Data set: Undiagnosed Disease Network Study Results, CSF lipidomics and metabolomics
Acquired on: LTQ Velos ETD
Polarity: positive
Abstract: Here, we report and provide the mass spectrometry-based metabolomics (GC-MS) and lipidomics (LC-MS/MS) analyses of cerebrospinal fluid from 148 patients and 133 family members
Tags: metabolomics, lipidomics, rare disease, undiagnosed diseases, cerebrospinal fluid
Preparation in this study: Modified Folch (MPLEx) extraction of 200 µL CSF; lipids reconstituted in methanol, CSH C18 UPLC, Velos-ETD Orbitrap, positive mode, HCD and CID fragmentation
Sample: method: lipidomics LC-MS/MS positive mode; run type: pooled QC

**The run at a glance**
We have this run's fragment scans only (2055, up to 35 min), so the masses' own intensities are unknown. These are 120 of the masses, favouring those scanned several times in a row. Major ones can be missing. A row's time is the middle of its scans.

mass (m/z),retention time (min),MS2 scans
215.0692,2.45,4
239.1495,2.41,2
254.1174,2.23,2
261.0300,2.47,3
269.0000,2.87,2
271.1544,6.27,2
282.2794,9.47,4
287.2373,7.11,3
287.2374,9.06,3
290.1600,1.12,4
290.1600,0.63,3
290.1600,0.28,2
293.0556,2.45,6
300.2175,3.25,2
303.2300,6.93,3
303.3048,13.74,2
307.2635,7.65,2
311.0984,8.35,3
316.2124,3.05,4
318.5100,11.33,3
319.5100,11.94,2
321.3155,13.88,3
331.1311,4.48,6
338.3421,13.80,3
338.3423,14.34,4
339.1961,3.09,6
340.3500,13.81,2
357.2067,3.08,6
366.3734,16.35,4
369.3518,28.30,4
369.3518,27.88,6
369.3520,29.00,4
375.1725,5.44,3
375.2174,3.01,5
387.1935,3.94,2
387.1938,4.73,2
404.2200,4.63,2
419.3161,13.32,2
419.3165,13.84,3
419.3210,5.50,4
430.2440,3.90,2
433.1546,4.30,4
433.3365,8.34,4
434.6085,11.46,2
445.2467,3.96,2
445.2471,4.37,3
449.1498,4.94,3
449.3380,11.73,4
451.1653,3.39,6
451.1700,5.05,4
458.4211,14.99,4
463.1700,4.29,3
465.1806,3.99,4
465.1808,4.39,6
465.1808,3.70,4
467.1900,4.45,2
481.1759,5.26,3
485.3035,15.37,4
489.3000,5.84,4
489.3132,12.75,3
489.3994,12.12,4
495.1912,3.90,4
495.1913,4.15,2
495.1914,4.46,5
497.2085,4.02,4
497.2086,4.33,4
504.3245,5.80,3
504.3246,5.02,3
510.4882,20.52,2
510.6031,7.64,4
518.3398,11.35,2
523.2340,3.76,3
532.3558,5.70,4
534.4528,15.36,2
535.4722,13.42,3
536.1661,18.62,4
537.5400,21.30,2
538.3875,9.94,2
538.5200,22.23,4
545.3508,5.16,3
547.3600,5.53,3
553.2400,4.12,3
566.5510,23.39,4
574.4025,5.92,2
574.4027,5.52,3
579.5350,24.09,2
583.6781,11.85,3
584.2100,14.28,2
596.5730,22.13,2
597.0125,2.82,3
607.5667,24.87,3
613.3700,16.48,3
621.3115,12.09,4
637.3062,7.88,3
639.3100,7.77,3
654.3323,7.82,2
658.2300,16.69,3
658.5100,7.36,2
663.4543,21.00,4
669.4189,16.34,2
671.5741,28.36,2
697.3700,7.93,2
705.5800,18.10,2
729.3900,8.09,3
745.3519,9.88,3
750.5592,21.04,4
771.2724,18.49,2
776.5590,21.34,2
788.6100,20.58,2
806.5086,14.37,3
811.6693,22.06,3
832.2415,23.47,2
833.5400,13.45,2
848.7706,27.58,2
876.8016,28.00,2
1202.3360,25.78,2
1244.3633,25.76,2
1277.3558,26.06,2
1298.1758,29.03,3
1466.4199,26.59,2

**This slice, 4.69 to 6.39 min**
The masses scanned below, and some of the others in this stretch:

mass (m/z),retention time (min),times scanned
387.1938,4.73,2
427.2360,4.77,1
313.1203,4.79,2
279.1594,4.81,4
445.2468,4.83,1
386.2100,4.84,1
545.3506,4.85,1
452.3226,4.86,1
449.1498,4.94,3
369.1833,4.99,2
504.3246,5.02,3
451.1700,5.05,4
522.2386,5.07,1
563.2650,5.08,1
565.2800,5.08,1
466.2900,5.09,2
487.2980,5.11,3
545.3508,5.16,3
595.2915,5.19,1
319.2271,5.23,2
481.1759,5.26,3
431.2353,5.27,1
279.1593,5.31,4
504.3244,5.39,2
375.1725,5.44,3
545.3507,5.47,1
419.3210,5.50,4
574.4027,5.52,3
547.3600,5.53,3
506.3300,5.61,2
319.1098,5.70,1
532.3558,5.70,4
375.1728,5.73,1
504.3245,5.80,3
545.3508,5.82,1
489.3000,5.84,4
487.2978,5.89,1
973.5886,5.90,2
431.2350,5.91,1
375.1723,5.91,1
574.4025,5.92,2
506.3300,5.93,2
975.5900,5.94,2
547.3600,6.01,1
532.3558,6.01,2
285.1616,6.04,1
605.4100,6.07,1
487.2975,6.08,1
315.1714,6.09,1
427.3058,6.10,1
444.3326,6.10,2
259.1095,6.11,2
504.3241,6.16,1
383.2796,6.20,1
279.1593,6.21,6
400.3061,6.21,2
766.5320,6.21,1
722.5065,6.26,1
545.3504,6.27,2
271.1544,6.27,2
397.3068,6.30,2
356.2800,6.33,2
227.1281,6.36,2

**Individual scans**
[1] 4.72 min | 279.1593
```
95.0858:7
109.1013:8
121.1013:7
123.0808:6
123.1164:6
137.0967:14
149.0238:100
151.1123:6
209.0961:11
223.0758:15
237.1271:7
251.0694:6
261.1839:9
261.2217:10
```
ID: C16H23O4+; most likely C16H22O4 as [M+H]+. No structure assigned. (p = 0.90). Class: Benzene and substituted derivatives.
Structure candidates for C16H22O4 [M+H]+, most likely first:
Dibutyl phthalate, CCCCOC(=O)c1ccccc1C(=O)OCCCC, p=0.10
Octyl hydrogen phthalate, CCCCCCCCOC(=O)c1ccccc1C(=O)O, p=0.04
Diisobutyl phthalate, CC(C)COC(=O)c1ccccc1C(=O)OCC(C)C, p=0.03
none of these, p=0.83
Peak formulas, by exact mass:
209.0961 = C15H13O+
151.1123 = C10H15O+
149.0238 = C8H5O3+
137.0967 = C9H13O+
123.1164 = C9H15+
123.0808 = C8H11O+
121.1013 = C9H13+
109.1013 = C8H13+
95.0858 = C7H11+

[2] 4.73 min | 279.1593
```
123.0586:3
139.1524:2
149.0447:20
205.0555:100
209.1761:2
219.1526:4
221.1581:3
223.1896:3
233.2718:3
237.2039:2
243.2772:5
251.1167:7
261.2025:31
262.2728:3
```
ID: The ion is C16H23O4+. A better scan would help confirm this. Some main peaks are unassigned, so the spectrum may be mixed.

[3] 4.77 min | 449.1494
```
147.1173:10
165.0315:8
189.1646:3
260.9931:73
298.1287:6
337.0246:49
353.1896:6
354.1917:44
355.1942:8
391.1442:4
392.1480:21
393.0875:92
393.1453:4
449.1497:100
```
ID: Losses from the precursor: C4H8 to 393.0875. Low-mass fragments fit 147.1173 C11H15+.

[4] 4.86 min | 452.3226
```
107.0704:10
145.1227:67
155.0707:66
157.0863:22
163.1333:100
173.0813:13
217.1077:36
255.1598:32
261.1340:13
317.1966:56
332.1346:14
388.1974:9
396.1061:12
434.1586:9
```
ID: Likely Bis[2-(2-butoxyethoxy)ethyl] hexandioate, CCCCOCCOCCOC(=O)CCCCC(=O)OCCOCCOCCCC (C22H42O8, [M+NH4]+). (p = 0.72).
Structure candidates for C22H42O8 [M+NH4]+, most likely first:
Bis[2-(2-butoxyethoxy)ethyl] hexandioate, CCCCOCCOCCOC(=O)CCCCC(=O)OCCOCCOCCCC, p=0.72
bis[2-[2-(2-methylpropoxy)ethoxy]ethyl] hexanedioate, CC(C)COCCOCCOC(=O)CCCCC(=O)OCCOCCOCC(C)C, p=0.07
bis[2-(2-butoxyethoxy)ethyl] 3-methylpentanedioate, CCCCOCCOCCOC(=O)CC(C)CC(=O)OCCOCCOCCCC, p=0.03
none of these, p=0.18
Peak formulas, by exact mass:
217.1077 = C10H17O5+
173.0813 = C8H13O4+
163.1333 = C8H19O3+ (*OCCOCCOCCCC)
157.0863 = C8H13O3+
155.0707 = C8H11O3+
145.1227 = C8H17O2+ (*CCOCCOCCCC)
107.0704 = C4H11O3+

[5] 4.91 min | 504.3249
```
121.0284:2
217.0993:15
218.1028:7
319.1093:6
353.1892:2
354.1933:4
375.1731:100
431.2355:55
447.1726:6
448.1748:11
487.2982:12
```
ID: Best ion formula, uncertain: C29H47NO4P+. (p = 0.59).
Structure candidates for C29H43O4P [M+NH4]+, most likely first:
CC(C)(C)c1cc2c(c(C(C)(C)C)c1)OP(=O)(O)Oc1c(cc(C(C)(C)C)cc1C(C)(C)C)C2, p=0.47
none of these, p=0.53
Peak formulas, by exact mass:
487.2982 = C29H44O4P+
431.2355 = C25H36O4P+
375.1731 = C21H28O4P+
319.1093 = C17H20O4P+
217.0993 = C10H18O3P+

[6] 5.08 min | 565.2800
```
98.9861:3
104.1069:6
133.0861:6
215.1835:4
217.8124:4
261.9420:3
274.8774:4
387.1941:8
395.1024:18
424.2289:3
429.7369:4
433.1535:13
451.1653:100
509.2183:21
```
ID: Losses from the precursor: C4H8 to 509.2183. Low-mass fragments fit 133.0861 C6H13O3+, 104.1069 C5H14NO+.

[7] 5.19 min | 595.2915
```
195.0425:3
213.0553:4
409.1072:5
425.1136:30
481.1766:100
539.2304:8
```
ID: Ranked ion formulas (unconfirmed): C35H39N4O5+ 0.11.

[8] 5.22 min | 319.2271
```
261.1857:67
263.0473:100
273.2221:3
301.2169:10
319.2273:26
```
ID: The ion is C20H31O3+.

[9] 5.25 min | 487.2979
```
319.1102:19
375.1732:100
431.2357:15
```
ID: Tentatively CC(C)(C)c1cc2c(c(C(C)(C)C)c1)OP(=O)(O)Oc1c(cc(C(C)(C)C)cc1C(C)(C)C)C2 (C29H43O4P, [M+H]+). (p = 0.54). Class: Organic phosphoric acids and derivatives.
Structure candidates for C29H43O4P [M+H]+, most likely first:
CC(C)(C)c1cc2c(c(C(C)(C)C)c1)OP(=O)(O)Oc1c(cc(C(C)(C)C)cc1C(C)(C)C)C2, p=0.54
CC(C)(C)c1ccc2c(C(C)(C)C)c1Cc1c(C(C)(C)C)ccc(c1C(C)(C)C)OP(=O)(O)O2, p=0.04
COP1(=O)Oc2c(cc(C(C)(C)C)cc2C(C)(C)C)-c2cc(C(C)(C)C)cc(C(C)(C)C)c2O1, p=0.04
CC(C)(C)c1cc2c(c(C(C)(C)C)c1)Cc1c(cc(C(C)(C)C)cc1C(C)(C)C)OP(=O)(O)O2, p=0.04
none of these, p=0.34
Peak formulas, by exact mass:
431.2357 = C25H36O4P+
375.1732 = C21H28O4P+
319.1102 = C17H20O4P+

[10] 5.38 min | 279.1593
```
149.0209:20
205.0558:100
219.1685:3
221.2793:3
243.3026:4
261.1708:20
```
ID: The ion is C16H23O4+. A better scan would help confirm this. Some main peaks are unassigned, so the spectrum may be mixed.

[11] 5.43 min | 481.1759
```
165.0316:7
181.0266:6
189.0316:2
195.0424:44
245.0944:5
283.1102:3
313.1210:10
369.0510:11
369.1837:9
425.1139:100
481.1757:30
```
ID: Ranked ion formulas (unconfirmed): C20H35O9P2+ 0.31; C25H31NaO6P+ 0.13. Losses from the precursor: C4H8 to 425.1139.

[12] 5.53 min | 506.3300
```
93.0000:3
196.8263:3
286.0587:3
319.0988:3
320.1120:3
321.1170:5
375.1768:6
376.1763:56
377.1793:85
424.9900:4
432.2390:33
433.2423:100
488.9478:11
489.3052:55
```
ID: Best ion formula, uncertain: C29H47NO4P+. What was isolated is the M+2 isotope of that ion.

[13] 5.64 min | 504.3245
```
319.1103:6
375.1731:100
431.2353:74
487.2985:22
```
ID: Best ion formula, uncertain: C29H47NO4P+. (p = 0.59).
Structure candidates for C29H43O4P [M+NH4]+, most likely first:
CC(C)(C)c1cc2c(c(C(C)(C)C)c1)OP(=O)(O)Oc1c(cc(C(C)(C)C)cc1C(C)(C)C)C2, p=0.47
none of these, p=0.53
Peak formulas, by exact mass:
487.2985 = C29H44O4P+
431.2353 = C25H36O4P+
375.1731 = C21H28O4P+
319.1103 = C17H20O4P+

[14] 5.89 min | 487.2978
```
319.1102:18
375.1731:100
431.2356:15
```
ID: Tentatively CC(C)(C)c1cc2c(c(C(C)(C)C)c1)OP(=O)(O)Oc1c(cc(C(C)(C)C)cc1C(C)(C)C)C2 (C29H43O4P, [M+H]+). (p = 0.54). Class: Organic phosphoric acids and derivatives.
Structure candidates for C29H43O4P [M+H]+, most likely first:
CC(C)(C)c1cc2c(c(C(C)(C)C)c1)OP(=O)(O)Oc1c(cc(C(C)(C)C)cc1C(C)(C)C)C2, p=0.54
CC(C)(C)c1ccc2c(C(C)(C)C)c1Cc1c(C(C)(C)C)ccc(c1C(C)(C)C)OP(=O)(O)O2, p=0.04
COP1(=O)Oc2c(cc(C(C)(C)C)cc2C(C)(C)C)-c2cc(C(C)(C)C)cc(C(C)(C)C)c2O1, p=0.04
CC(C)(C)c1cc2c(c(C(C)(C)C)c1)Cc1c(cc(C(C)(C)C)cc1C(C)(C)C)OP(=O)(O)O2, p=0.04
none of these, p=0.34
Peak formulas, by exact mass:
431.2356 = C25H36O4P+
375.1731 = C21H28O4P+
319.1102 = C17H20O4P+

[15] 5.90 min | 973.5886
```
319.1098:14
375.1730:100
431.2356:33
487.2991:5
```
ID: Best ion formula, uncertain: C58H87O8P2+. (p = 0.83).
Peak formulas, by exact mass:
431.2356 = C25H36O4P+
375.1730 = C21H28O4P+
319.1098 = C17H20O4P+

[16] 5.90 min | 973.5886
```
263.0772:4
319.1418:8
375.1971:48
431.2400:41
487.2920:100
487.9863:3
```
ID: Best ion formula, uncertain: C58H87O8P2+. A better scan would help confirm this. (p = 0.82).
Peak formulas, by exact mass:
375.1971 = C25H27O3+

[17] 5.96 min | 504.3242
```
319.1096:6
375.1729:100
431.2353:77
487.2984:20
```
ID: Best ion formula, uncertain: C29H47NO4P+. (p = 0.59).
Structure candidates for C29H43O4P [M+NH4]+, most likely first:
CC(C)(C)c1cc2c(c(C(C)(C)C)c1)OP(=O)(O)Oc1c(cc(C(C)(C)C)cc1C(C)(C)C)C2, p=0.47
none of these, p=0.53
Peak formulas, by exact mass:
487.2984 = C29H44O4P+
431.2353 = C25H36O4P+
375.1729 = C21H28O4P+
319.1096 = C17H20O4P+

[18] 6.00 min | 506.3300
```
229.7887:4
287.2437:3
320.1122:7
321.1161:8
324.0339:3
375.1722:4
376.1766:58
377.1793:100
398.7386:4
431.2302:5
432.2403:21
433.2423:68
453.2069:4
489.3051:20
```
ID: Best ion formula, uncertain: C29H47NO4P+. What was isolated is the M+2 isotope of that ion.

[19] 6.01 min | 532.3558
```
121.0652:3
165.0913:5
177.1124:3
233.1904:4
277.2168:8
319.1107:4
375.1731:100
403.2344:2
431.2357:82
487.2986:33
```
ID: Ranked ion formulas (unconfirmed): C31H51NO4P+ 0.34. Losses from the precursor: C2H7N to 487.2986.

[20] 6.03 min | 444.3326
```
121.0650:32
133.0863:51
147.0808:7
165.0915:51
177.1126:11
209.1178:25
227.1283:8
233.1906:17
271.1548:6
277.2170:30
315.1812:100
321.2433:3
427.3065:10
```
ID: Likely CC(C)(C)CC(C)(C)c1ccc(OCCOCCOCCOCCOCCO)cc1 (C24H42O6, [M+NH4]+). (p = 0.71). Class: Benzene and substituted derivatives.
Structure candidates for C24H42O6 [M+NH4]+, most likely first:
CC(C)(C)CC(C)(C)c1ccc(OCCOCCOCCOCCOCCO)cc1, p=0.71
CCCCCC(C)(C)c1ccc(OCCOCCOCCOCCOCCO)cc1, p=0.04
none of these, p=0.25
Peak formulas, by exact mass:
427.3065 = C24H43O6+
315.1812 = C16H27O6+ (*c1ccc(OCCOCCOCCOCCOCCO)cc1)
271.1548 = C14H23O5+
233.1906 = C16H25O+ (*CCOc1ccc(C(C)(C)CC(C)(C)C)cc1)
227.1283 = C12H19O4+
209.1178 = C12H17O3+
165.0915 = C10H13O2+
147.0808 = C10H11O+
121.0650 = C8H9O+

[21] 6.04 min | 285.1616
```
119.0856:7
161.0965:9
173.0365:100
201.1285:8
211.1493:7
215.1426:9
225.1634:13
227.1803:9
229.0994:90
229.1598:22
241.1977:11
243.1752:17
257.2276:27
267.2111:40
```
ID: C15H26O3P+; most likely C15H25O3P as [M+H]+. No structure assigned. A better scan would help confirm this. (p = 0.71).
Structure candidates for C15H25O3P [M+H]+, most likely first:
1-dibutoxyphosphoryl-4-methylbenzene, CCCCOP(=O)(OCCCC)c1ccc(C)cc1, p=0.06
COc1cc(P(=O)(O)C(C)(C)C)ccc1C(C)(C)C (in silico), p=0.04
none of these, p=0.90
Peak formulas, by exact mass:
229.0994 = C11H18O3P+
173.0365 = C7H10O3P+
119.0856 = C9H11+

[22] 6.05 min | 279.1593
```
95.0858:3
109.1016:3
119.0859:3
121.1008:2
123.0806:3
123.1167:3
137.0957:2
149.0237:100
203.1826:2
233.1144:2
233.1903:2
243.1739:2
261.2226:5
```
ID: Formula C16H22O4, ion [M+H]+. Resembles Dibutyl phthalate (CCCCOC(=O)c1ccccc1C(=O)OCCCC) but not peak for peak; possibly an isomer.
Peak formulas, by exact mass:
149.0237 = C8H5O3+
137.0957 = C9H13O+
123.1167 = C9H15+
123.0806 = C8H11O+
121.1008 = C9H13+
119.0859 = C9H11+
109.1016 = C8H13+
95.0858 = C7H11+

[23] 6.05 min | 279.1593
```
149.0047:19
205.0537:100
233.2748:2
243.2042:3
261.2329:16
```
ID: The ion is C16H23O4+. A better scan would help confirm this. Some main peaks are unassigned, so the spectrum may be mixed.

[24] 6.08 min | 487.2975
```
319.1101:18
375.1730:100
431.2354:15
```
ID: Tentatively CC(C)(C)c1cc2c(c(C(C)(C)C)c1)OP(=O)(O)Oc1c(cc(C(C)(C)C)cc1C(C)(C)C)C2 (C29H43O4P, [M+H]+). (p = 0.53). Class: Organic phosphoric acids and derivatives.
Structure candidates for C29H43O4P [M+H]+, most likely first:
CC(C)(C)c1cc2c(c(C(C)(C)C)c1)OP(=O)(O)Oc1c(cc(C(C)(C)C)cc1C(C)(C)C)C2, p=0.53
CC(C)(C)c1ccc2c(C(C)(C)C)c1Cc1c(C(C)(C)C)ccc(c1C(C)(C)C)OP(=O)(O)O2, p=0.04
COP1(=O)Oc2c(cc(C(C)(C)C)cc2C(C)(C)C)-c2cc(C(C)(C)C)cc(C(C)(C)C)c2O1, p=0.04
CC(C)(C)c1cc2c(c(C(C)(C)C)c1)Cc1c(cc(C(C)(C)C)cc1C(C)(C)C)OP(=O)(O)O2, p=0.04
none of these, p=0.35
Peak formulas, by exact mass:
431.2354 = C25H36O4P+
375.1730 = C21H28O4P+
319.1101 = C17H20O4P+

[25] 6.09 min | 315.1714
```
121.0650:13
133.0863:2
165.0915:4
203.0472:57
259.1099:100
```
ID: C16H28O4P+; most likely C16H27O4P as [M+H]+. No structure assigned. (p = 0.83).
Peak formulas, by exact mass:
259.1099 = C12H20O4P+
203.0472 = C8H12O4P+
121.0650 = C8H9O+

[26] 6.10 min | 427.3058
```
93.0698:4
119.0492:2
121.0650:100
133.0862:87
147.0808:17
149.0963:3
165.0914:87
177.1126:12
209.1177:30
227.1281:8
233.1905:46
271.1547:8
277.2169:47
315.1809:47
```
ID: Comes out with scan 20, and the two masses fit one molecule, C24H42O6, as [M+NH4]+ there and [M+H]+ here. Tentatively CC(C)(C)CC(C)(C)c1ccc(OCCOCCOCCOCCOCCO)cc1 (C24H42O6, [M+H]+). (p = 0.69). Class: Benzene and substituted derivatives.
Structure candidates for C24H42O6 [M+H]+, most likely first:
CC(C)(C)CC(C)(C)c1ccc(OCCOCCOCCOCCOCCO)cc1, p=0.69
CCCCCC(C)(C)c1ccc(OCCOCCOCCOCCOCCO)cc1, p=0.04
none of these, p=0.27
Peak formulas, by exact mass:
315.1809 = C16H27O6+
277.2169 = C18H29O2+
271.1547 = C14H23O5+
233.1905 = C16H25O+
227.1281 = C12H19O4+
209.1177 = C12H17O3+
165.0914 = C10H13O2+
147.0808 = C10H11O+
121.0650 = C8H9O+

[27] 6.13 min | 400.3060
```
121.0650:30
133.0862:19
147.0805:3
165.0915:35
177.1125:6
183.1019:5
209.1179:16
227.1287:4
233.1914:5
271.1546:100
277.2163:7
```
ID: The ion is C22H42NO5+. (p = 1.00).
Peak formulas, by exact mass:
271.1546 = C14H23O5+
209.1179 = C12H17O3+
183.1019 = C10H15O3+
165.0915 = C10H13O2+
121.0650 = C8H9O+

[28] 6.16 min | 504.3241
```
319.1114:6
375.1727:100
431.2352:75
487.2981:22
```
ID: Best ion formula, uncertain: C29H47NO4P+. (p = 0.59).
Structure candidates for C29H43O4P [M+NH4]+, most likely first:
CC(C)(C)c1cc2c(c(C(C)(C)C)c1)OP(=O)(O)Oc1c(cc(C(C)(C)C)cc1C(C)(C)C)C2, p=0.47
none of these, p=0.53
Peak formulas, by exact mass:
487.2981 = C29H44O4P+
431.2352 = C25H36O4P+
375.1727 = C21H28O4P+

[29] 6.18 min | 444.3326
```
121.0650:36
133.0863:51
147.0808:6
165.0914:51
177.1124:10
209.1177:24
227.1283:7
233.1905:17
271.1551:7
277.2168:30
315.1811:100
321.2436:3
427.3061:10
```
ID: Likely CC(C)(C)CC(C)(C)c1ccc(OCCOCCOCCOCCOCCO)cc1 (C24H42O6, [M+NH4]+). (p = 0.71). Class: Benzene and substituted derivatives.
Structure candidates for C24H42O6 [M+NH4]+, most likely first:
CC(C)(C)CC(C)(C)c1ccc(OCCOCCOCCOCCOCCO)cc1, p=0.71
CCCCCC(C)(C)c1ccc(OCCOCCOCCOCCOCCO)cc1, p=0.04
none of these, p=0.25
Peak formulas, by exact mass:
427.3061 = C24H43O6+
315.1811 = C16H27O6+ (*c1ccc(OCCOCCOCCOCCOCCO)cc1)
271.1551 = C14H23O5+
233.1905 = C16H25O+ (*CCOc1ccc(C(C)(C)CC(C)(C)C)cc1)
227.1283 = C12H19O4+
209.1177 = C12H17O3+
165.0914 = C10H13O2+
147.0808 = C10H11O+
121.0650 = C8H9O+

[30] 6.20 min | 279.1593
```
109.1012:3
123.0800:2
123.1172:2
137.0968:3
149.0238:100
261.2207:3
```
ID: [M+H]+ of C16H22O4; a weak lead is Dibutyl phthalate, CCCCOC(=O)c1ccccc1C(=O)OCCCC or something close to it. (p = 0.51). Class: Benzene and substituted derivatives.
Peak formulas, by exact mass:
149.0238 = C8H5O3+

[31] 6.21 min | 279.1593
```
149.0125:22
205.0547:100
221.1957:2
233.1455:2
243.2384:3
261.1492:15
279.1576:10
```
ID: The ion is C16H23O4+. A better scan would help confirm this. Some main peaks are unassigned, so the spectrum may be mixed.

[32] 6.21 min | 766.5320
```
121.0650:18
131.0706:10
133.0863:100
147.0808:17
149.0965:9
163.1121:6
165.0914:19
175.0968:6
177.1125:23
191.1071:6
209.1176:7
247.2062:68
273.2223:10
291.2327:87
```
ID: [M+NH4]+ of C39H72O13; a weak lead is CCCCCCCCCc1ccc(OCCOCCOCCOCCOCCOCCOCCOCCOCCOCCOCCOCCO)cc1 or something close to it. (p = 0.53).
Structure candidates for C39H72O13 [M+NH4]+, most likely first:
CCCCCCCCCc1ccc(OCCOCCOCCOCCOCCOCCOCCOCCOCCOCCOCCOCCO)cc1, p=0.36
CCC(C)CCC(CC)c1ccc(OCCOCCOCCOCCOCCOCCOCCOCCOCCOCCOCCOCCO)cc1, p=0.04
CCCCCCC(C)(C)c1ccc(OCCOCCOCCOCCOCCOCCOCCOCCOCCOCCOCCOCCO)cc1, p=0.03
none of these, p=0.57
Peak formulas, by exact mass:
291.2327 = C19H31O2+
273.2223 = C19H29O+
247.2062 = C17H27O+
209.1176 = C12H17O3+
191.1071 = C12H15O2+
177.1125 = C8H17O4+
175.0968 = C8H15O4+
165.0914 = C10H13O2+
163.1121 = C11H15O+
149.0965 = C10H13O+
147.0808 = C10H11O+
133.0863 = C6H13O3+
131.0706 = C6H11O3+
121.0650 = C8H9O+

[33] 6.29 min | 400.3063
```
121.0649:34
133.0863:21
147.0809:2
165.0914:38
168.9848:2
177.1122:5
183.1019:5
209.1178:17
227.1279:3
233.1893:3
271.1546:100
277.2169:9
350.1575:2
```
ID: Tentatively Triton X-45(n=4), CC(C)(C)CC(C)(C)c1ccc(OCCOCCOCCOCCO)cc1 (C22H38O5, [M+NH4]+). (p = 0.64).
Structure candidates for C22H38O5 [M+NH4]+, most likely first:
Triton X-45(n=4), CC(C)(C)CC(C)(C)c1ccc(OCCOCCOCCOCCO)cc1, p=0.64
CCCCCC(C)(C)c1ccc(OCCOCCOCCOCCO)cc1, p=0.04
none of these, p=0.32
Peak formulas, by exact mass:
271.1546 = C14H23O5+
209.1178 = C12H17O3+
183.1019 = C10H15O3+
165.0914 = C10H13O2+
121.0649 = C8H9O+

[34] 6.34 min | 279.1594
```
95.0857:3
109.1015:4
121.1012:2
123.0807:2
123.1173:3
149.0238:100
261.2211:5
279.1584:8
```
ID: [M+H]+ of C16H22O4; a weak lead is Dibutyl phthalate, CCCCOC(=O)c1ccccc1C(=O)OCCCC or something close to it. (p = 0.51). Class: Benzene and substituted derivatives.
Peak formulas, by exact mass:
279.1584 = C16H23O4+ (precursor)
149.0238 = C8H5O3+

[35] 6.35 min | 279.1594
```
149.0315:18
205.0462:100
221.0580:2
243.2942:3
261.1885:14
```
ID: The ion is C16H23O4+. A better scan would help confirm this. Some main peaks are unassigned, so the spectrum may be mixed.

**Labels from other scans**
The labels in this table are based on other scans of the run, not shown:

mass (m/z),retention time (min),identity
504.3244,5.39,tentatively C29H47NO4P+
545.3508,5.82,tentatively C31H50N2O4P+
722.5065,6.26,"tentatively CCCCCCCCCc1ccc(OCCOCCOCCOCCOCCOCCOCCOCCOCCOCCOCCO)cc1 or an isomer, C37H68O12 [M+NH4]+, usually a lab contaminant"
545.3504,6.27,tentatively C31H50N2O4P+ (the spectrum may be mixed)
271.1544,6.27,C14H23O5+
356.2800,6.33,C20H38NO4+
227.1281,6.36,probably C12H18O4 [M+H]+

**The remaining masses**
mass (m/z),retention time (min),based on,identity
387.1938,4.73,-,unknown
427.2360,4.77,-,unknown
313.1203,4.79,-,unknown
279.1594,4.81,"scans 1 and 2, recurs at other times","probably C16H22O4 [M+H]+ (perhaps background, or a peak's tail)"
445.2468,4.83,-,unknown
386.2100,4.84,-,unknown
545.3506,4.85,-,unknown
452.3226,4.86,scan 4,"likely Bis[2-(2-butoxyethoxy)ethyl] hexandioate, C22H42O8 [M+NH4]+, usually a lab contaminant"
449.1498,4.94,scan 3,unknown
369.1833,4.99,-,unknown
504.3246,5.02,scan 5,tentatively C29H47NO4P+
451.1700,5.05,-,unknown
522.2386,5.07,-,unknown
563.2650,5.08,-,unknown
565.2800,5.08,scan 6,unknown
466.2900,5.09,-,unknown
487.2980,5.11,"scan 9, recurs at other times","tentatively CC(C)(C)c1cc2c(c(C(C)(C)C)c1)OP(=O)(O)Oc1c(cc(C(C)(C)C)cc1C(C)(C)C)C2, C29H43O4P [M+H]+, usually a lab contaminant (perhaps background, or a peak's tail)"
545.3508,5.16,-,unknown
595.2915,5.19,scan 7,unknown
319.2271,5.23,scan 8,probably C20H31O3+
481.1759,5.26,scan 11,unknown
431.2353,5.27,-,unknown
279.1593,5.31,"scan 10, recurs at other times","probably C16H23O4+ (the spectrum may be mixed) (perhaps background, or a peak's tail)"
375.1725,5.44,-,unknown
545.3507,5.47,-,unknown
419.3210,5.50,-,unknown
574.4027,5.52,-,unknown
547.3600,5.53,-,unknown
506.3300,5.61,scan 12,perhaps an isotope peak of C29H47NO4P+
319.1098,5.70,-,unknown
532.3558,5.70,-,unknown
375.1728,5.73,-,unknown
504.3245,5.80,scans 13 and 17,tentatively C29H47NO4P+
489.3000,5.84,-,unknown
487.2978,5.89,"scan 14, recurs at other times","tentatively CC(C)(C)c1cc2c(c(C(C)(C)C)c1)OP(=O)(O)Oc1c(cc(C(C)(C)C)cc1C(C)(C)C)C2, C29H43O4P [M+H]+, usually a lab contaminant (perhaps background, or a peak's tail)"
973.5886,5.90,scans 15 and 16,tentatively C58H87O8P2+
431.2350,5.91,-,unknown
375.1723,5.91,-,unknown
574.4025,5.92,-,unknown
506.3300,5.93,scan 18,perhaps an isotope peak of C29H47NO4P+
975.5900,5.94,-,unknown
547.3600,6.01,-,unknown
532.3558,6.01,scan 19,unknown
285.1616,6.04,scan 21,probably C15H25O3P [M+H]+
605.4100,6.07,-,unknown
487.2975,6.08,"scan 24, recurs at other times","tentatively CC(C)(C)c1cc2c(c(C(C)(C)C)c1)OP(=O)(O)Oc1c(cc(C(C)(C)C)cc1C(C)(C)C)C2, C29H43O4P [M+H]+, usually a lab contaminant (perhaps background, or a peak's tail)"
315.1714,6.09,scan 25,probably C16H27O4P [M+H]+
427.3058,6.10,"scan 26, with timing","probably [M+H]+ of the molecule that gives 444.3326 (likely CC(C)(C)CC(C)(C)c1ccc(OCCOCCOCCOCCOCCO)cc1), usually a lab contaminant"
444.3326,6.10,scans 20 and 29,"likely CC(C)(C)CC(C)(C)c1ccc(OCCOCCOCCOCCOCCO)cc1, C24H42O6 [M+NH4]+, usually a lab contaminant"
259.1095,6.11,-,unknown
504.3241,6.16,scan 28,tentatively C29H47NO4P+
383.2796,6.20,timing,"probably [M+H]+ of the molecule that gives 400.3061 (tentatively Triton X-45(n=4)), usually a lab contaminant"
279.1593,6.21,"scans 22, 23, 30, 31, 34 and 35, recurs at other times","tentatively Dibutyl phthalate or an isomer, C16H22O4 [M+H]+, usually a lab contaminant (perhaps background, or a peak's tail)"
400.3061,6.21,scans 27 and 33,"tentatively Triton X-45(n=4), C22H38O5 [M+NH4]+, usually a lab contaminant"
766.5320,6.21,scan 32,"tentatively CCCCCCCCCc1ccc(OCCOCCOCCOCCOCCOCCOCCOCCOCCOCCOCCOCCO)cc1 or an isomer, C39H72O13 [M+NH4]+, usually a lab contaminant"
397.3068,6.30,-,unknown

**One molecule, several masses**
- At 6.10 min, 2 masses probably come from one molecule, likely CC(C)(C)CC(C)(C)c1ccc(OCCOCCOCCOCCOCCO)cc1 (C24H42O6), usually a lab contaminant: 444.3326 [M+NH4]+ and 427.3058 [M+H]+.
- At 6.21 min, 2 masses probably come from one molecule, tentatively Triton X-45(n=4) (C22H38O5), usually a lab contaminant: 400.3061 [M+NH4]+ and 383.2796 [M+H]+.